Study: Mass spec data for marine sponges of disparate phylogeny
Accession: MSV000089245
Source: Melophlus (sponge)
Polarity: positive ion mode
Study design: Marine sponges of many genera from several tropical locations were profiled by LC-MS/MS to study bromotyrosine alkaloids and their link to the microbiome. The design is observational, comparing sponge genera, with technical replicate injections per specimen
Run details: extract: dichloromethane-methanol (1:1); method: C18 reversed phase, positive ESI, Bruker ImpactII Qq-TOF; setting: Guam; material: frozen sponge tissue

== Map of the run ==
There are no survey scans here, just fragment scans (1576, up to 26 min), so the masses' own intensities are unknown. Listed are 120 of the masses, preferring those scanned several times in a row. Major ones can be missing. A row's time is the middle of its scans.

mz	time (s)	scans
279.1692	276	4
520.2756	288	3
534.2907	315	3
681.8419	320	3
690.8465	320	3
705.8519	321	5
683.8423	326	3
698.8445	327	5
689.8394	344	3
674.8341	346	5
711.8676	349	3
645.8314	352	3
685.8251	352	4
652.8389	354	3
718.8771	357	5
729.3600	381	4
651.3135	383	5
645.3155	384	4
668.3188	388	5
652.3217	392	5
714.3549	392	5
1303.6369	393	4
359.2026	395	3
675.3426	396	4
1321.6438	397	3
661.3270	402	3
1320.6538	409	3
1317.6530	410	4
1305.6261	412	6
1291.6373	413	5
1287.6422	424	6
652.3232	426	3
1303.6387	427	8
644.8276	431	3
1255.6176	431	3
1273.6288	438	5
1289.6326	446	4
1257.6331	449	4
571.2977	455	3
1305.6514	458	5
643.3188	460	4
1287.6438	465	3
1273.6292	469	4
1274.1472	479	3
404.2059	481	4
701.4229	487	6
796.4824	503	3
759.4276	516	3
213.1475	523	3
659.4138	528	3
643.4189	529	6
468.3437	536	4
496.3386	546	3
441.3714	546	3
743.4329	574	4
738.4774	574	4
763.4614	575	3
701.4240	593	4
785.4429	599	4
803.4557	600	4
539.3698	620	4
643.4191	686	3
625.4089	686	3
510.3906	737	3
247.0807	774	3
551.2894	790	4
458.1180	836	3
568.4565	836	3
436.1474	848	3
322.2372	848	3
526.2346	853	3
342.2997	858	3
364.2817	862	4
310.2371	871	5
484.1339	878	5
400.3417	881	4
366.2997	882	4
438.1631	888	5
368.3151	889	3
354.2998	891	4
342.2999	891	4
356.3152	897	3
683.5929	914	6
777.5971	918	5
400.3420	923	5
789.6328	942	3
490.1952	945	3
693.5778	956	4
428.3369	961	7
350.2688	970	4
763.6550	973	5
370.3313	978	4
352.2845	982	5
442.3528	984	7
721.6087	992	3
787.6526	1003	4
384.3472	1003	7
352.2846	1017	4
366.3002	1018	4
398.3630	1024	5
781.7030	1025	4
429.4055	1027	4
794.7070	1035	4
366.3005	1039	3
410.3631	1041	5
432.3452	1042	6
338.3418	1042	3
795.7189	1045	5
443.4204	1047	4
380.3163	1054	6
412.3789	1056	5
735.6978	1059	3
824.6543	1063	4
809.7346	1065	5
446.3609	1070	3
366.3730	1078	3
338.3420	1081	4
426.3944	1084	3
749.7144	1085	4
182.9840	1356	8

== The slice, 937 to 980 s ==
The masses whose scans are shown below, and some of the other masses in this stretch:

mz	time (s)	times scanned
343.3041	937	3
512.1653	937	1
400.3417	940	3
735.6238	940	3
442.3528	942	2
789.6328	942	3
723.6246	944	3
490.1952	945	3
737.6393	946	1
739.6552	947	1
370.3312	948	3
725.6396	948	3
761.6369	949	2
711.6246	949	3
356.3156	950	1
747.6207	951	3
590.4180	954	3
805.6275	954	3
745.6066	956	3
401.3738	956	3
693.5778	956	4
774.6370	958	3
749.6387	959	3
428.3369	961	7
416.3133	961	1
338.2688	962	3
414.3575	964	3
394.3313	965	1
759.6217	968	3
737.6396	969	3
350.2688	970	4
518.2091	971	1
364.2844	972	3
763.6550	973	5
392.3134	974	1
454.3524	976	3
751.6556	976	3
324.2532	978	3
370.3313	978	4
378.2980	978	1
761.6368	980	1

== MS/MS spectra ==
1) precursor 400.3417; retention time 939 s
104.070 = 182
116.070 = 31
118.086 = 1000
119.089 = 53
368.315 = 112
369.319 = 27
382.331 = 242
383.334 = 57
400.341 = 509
The ion is C23H46NO4+. Class: Carboxylic acids and derivatives.
Annotated peaks: 400.341: C23H46NO4+ precursor; 382.331: C23H44NO3+ (loss of H2O); 368.315: C22H42NO3+ (loss of CH4O); 118.086: C5H12NO2+; 104.070: C4H10NO2+

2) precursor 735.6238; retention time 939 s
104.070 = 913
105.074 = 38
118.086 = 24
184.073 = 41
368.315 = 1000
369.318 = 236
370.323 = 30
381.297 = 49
The ion is C44H83N2O6+.
Annotated peaks: 368.315: C22H42NO3+; 104.070: C4H10NO2+

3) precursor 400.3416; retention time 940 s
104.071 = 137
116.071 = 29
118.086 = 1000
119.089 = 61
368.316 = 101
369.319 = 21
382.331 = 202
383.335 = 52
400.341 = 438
The ion is C23H46NO4+. Class: Carboxylic acids and derivatives.
Annotated peaks: 400.341: C23H46NO4+ precursor; 382.331: C23H44NO3+ (loss of H2O); 368.316: C22H42NO3+ (loss of CH4O); 118.086: C5H12NO2+; 104.071: C4H10NO2+

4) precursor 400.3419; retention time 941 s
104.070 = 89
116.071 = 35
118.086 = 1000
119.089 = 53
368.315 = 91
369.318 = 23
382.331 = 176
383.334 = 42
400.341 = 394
The ion is C23H46NO4+. Class: Carboxylic acids and derivatives.
Annotated peaks: 400.341: C23H46NO4+ precursor; 382.331: C23H44NO3+ (loss of H2O); 368.315: C22H42NO3+ (loss of CH4O); 118.086: C5H12NO2+; 104.070: C4H10NO2+

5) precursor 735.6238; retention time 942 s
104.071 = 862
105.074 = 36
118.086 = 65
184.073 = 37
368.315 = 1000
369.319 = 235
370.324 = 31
The ion is C44H83N2O6+.
Annotated peaks: 368.315: C22H42NO3+; 118.086: C5H12NO2+; 104.071: C4H10NO2+

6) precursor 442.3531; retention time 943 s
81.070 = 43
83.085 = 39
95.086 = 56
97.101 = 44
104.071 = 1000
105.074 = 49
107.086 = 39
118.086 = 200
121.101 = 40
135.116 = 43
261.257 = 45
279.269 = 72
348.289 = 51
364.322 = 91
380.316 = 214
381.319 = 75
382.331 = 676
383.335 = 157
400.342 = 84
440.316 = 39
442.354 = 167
The ion is C25H48NO5+. Class: Carboxylic acids and derivatives.
Annotated peaks: 442.354: C25H48NO5+ precursor; 400.342: C23H46NO4+ (loss of C2H2O); 382.331: C23H44NO3+ (loss of C2H4O2); 380.316: C23H42NO3+ (loss of C2H6O2); 364.322: C23H42NO2+ (loss of C2H6O3); 348.289: C22H38NO2+; 279.269: C19H35O+; 261.257: C19H33+; 135.116: C10H15+; 118.086: C5H12NO2+; 104.071: C4H10NO2+; 97.101: C7H13+; 95.086: C7H11+; 81.070: C6H9+

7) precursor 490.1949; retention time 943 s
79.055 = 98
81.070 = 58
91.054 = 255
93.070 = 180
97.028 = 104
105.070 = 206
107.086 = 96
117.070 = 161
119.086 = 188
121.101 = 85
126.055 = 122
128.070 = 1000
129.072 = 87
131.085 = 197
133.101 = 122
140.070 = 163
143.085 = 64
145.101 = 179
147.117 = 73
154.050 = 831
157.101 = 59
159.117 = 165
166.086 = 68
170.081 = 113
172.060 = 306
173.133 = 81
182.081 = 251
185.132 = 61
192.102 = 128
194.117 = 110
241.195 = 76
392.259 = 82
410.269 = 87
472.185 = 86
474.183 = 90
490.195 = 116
Low-mass fragments fit 173.133 C13H17+, 159.117 C12H15+, 157.101 C12H13+, 147.117 C11H15+, 145.101 C11H13+, 143.085 C11H11+, 133.101 C10H13+, 131.085 C10H11+, 121.101 C9H13+, 119.086 C9H11+, 117.070 C9H9+, 107.086 C8H11+, 105.070 C8H9+, 93.070 C7H9+, 91.054 C7H7+, 81.070 C6H9+, 79.055 C6H7+. Ranked ion formulas (unconfirmed): C27H28N3O6+, score 0.17.

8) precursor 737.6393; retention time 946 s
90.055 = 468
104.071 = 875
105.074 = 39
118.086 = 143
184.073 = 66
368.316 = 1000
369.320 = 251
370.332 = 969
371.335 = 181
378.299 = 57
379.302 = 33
Low-mass fragments fit 118.086 C5H12NO2+, 104.071 C4H10NO2+, 90.055 C3H8NO2+.

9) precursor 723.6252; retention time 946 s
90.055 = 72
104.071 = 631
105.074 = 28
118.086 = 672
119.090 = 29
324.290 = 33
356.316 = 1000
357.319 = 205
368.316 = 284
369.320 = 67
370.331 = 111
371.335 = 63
Low-mass fragments fit 118.086 C5H12NO2+, 104.071 C4H10NO2+, 90.055 C3H8NO2+.

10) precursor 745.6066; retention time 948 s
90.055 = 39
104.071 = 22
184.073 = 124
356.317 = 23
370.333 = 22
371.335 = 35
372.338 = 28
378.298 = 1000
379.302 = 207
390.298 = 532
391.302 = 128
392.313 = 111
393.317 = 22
Ranked ion formulas (unconfirmed): C45H81N2O6+, score 0.09.

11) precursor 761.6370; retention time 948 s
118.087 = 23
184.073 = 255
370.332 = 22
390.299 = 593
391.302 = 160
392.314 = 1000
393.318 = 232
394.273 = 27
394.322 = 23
Likely formula C22H43NO3 ([2M+Na]+, ion C44H86N2NaO6+). Another ion of the same compound would help confirm this.

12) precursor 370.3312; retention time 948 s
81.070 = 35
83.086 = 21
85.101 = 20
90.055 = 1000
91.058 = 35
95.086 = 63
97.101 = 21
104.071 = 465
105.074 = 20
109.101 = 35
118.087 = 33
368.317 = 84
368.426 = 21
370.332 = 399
Appears at about the same time as scan 11, and the two masses fit one molecule, C22H43NO3, as [2M+Na]+ there and [M+H]+ here. The ion is then C22H44NO3+.
Annotated peaks: 370.332: C22H44NO3+ precursor; 104.071: C4H10NO2+; 95.086: C7H11+; 90.055: C3H8NO2+

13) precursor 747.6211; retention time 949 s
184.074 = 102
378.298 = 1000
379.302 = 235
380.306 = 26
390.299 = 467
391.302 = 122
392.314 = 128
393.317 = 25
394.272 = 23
Ranked ion formulas (unconfirmed): C45H83N2O6+, score 0.10.

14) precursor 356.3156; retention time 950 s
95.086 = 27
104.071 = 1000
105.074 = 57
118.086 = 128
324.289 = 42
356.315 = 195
The ion is C21H42NO3+. Class: Carboxylic acids and derivatives.
Annotated peaks: 356.315: C21H42NO3+ precursor; 324.289: C20H38NO2+ (loss of CH4O); 118.086: C5H12NO2+; 104.071: C4H10NO2+

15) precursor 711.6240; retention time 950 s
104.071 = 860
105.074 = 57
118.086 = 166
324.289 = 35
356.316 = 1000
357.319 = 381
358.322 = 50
Best ion formula, uncertain: C42H83N2O6+. Class: Carboxylic acids and derivatives.
Annotated peaks: 356.316: C21H42NO3+; 118.086: C5H12NO2+; 104.071: C4H10NO2+

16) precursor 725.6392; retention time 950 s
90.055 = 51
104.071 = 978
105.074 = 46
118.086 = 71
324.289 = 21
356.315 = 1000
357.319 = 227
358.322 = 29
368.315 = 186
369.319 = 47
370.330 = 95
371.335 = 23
Low-mass fragments fit 118.086 C5H12NO2+, 104.071 C4H10NO2+, 90.055 C3H8NO2+.

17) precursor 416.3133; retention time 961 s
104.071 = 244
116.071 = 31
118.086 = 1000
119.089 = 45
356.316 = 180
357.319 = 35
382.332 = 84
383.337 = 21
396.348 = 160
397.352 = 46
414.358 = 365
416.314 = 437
Best ion formula, uncertain: C24H43NNaO3+. Another ion of the same compound would help confirm this.
Annotated peaks: 416.314: C24H43NNaO3+ precursor; 356.316: C21H42NO3+ (loss of C3HNa); 118.086: C5H12NO2+; 104.071: C4H10NO2+

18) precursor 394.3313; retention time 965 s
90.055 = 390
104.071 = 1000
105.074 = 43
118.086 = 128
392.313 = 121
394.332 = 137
Likely formula C24H43NO3 ([M+H]+, ion C24H44NO3+). Class: Carboxylic acids and derivatives.
Annotated peaks: 394.332: C24H44NO3+ precursor; 118.086: C5H12NO2+; 104.071: C4H10NO2+; 90.055: C3H8NO2+

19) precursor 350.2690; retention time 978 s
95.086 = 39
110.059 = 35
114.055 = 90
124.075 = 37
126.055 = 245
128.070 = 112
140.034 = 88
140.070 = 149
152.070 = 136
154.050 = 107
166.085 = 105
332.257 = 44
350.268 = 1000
The ion is C21H36NO3+.
Annotated peaks: 350.268: C21H36NO3+ precursor; 332.257: C21H34NO2+ (loss of H2O); 166.085: C9H12NO2+; 154.050: C7H8NO3+; 152.070: C8H10NO2+; 140.070: C7H10NO2+; 140.034: C6H6NO3+; 128.070: C6H10NO2+; 126.055: C6H8NO2+; 124.075: C7H10NO+; 114.055: C5H8NO2+; 110.059: C6H8NO+; 95.086: C7H11+

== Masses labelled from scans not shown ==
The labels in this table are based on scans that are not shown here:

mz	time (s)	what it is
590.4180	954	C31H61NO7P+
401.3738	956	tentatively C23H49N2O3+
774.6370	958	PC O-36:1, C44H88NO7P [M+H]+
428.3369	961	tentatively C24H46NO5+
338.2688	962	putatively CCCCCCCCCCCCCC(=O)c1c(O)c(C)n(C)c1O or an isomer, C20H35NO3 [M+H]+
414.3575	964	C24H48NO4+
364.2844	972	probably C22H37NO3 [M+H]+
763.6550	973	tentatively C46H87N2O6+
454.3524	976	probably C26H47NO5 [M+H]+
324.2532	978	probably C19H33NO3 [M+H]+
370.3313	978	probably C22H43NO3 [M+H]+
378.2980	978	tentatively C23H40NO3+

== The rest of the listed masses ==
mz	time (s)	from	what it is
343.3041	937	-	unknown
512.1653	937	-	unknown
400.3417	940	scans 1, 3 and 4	C23H46NO4+
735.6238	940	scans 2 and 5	C44H83N2O6+
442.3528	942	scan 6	C25H48NO5+
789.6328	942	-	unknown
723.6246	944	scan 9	unknown
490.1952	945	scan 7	unknown
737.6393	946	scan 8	unknown
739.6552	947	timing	probably [2M+H]+ of the molecule that gives 761.6369 (C22H43NO3)
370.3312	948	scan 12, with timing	probably [M+H]+ of the molecule that gives 761.6369 (C22H43NO3)
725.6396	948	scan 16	unknown
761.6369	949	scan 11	probably C22H43NO3 [2M+Na]+
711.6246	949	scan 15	tentatively C42H83N2O6+
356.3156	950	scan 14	C21H42NO3+
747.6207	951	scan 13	unknown
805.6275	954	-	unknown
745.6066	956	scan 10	unknown
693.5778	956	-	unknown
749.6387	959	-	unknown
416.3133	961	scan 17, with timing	probably [M+Na]+ of the molecule that gives 394.3313 (C24H43NO3)
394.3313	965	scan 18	probably C24H43NO3 [M+H]+
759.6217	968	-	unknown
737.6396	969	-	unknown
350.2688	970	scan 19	C21H36NO3+
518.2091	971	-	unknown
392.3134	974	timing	probably [M+Na]+ of the molecule that gives 370.3313 (C22H43NO3)
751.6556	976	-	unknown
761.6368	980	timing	probably [2M+Na]+ of the molecule that gives 370.3313 (C22H43NO3)

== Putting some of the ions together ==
- At 949 s, 3 masses probably come from one molecule, C22H43NO3: 761.6369 [2M+Na]+, 370.3312 [M+H]+ and 739.6552 [2M+H]+.
- At 965 s, 2 masses probably come from one molecule, C24H43NO3: 394.3313 [M+H]+ and 416.3133 [M+Na]+.
- At 978 s, 3 masses probably come from one molecule, C22H43NO3: 370.3313 [M+H]+, 392.3134 [M+Na]+ and 761.6368 [2M+Na]+.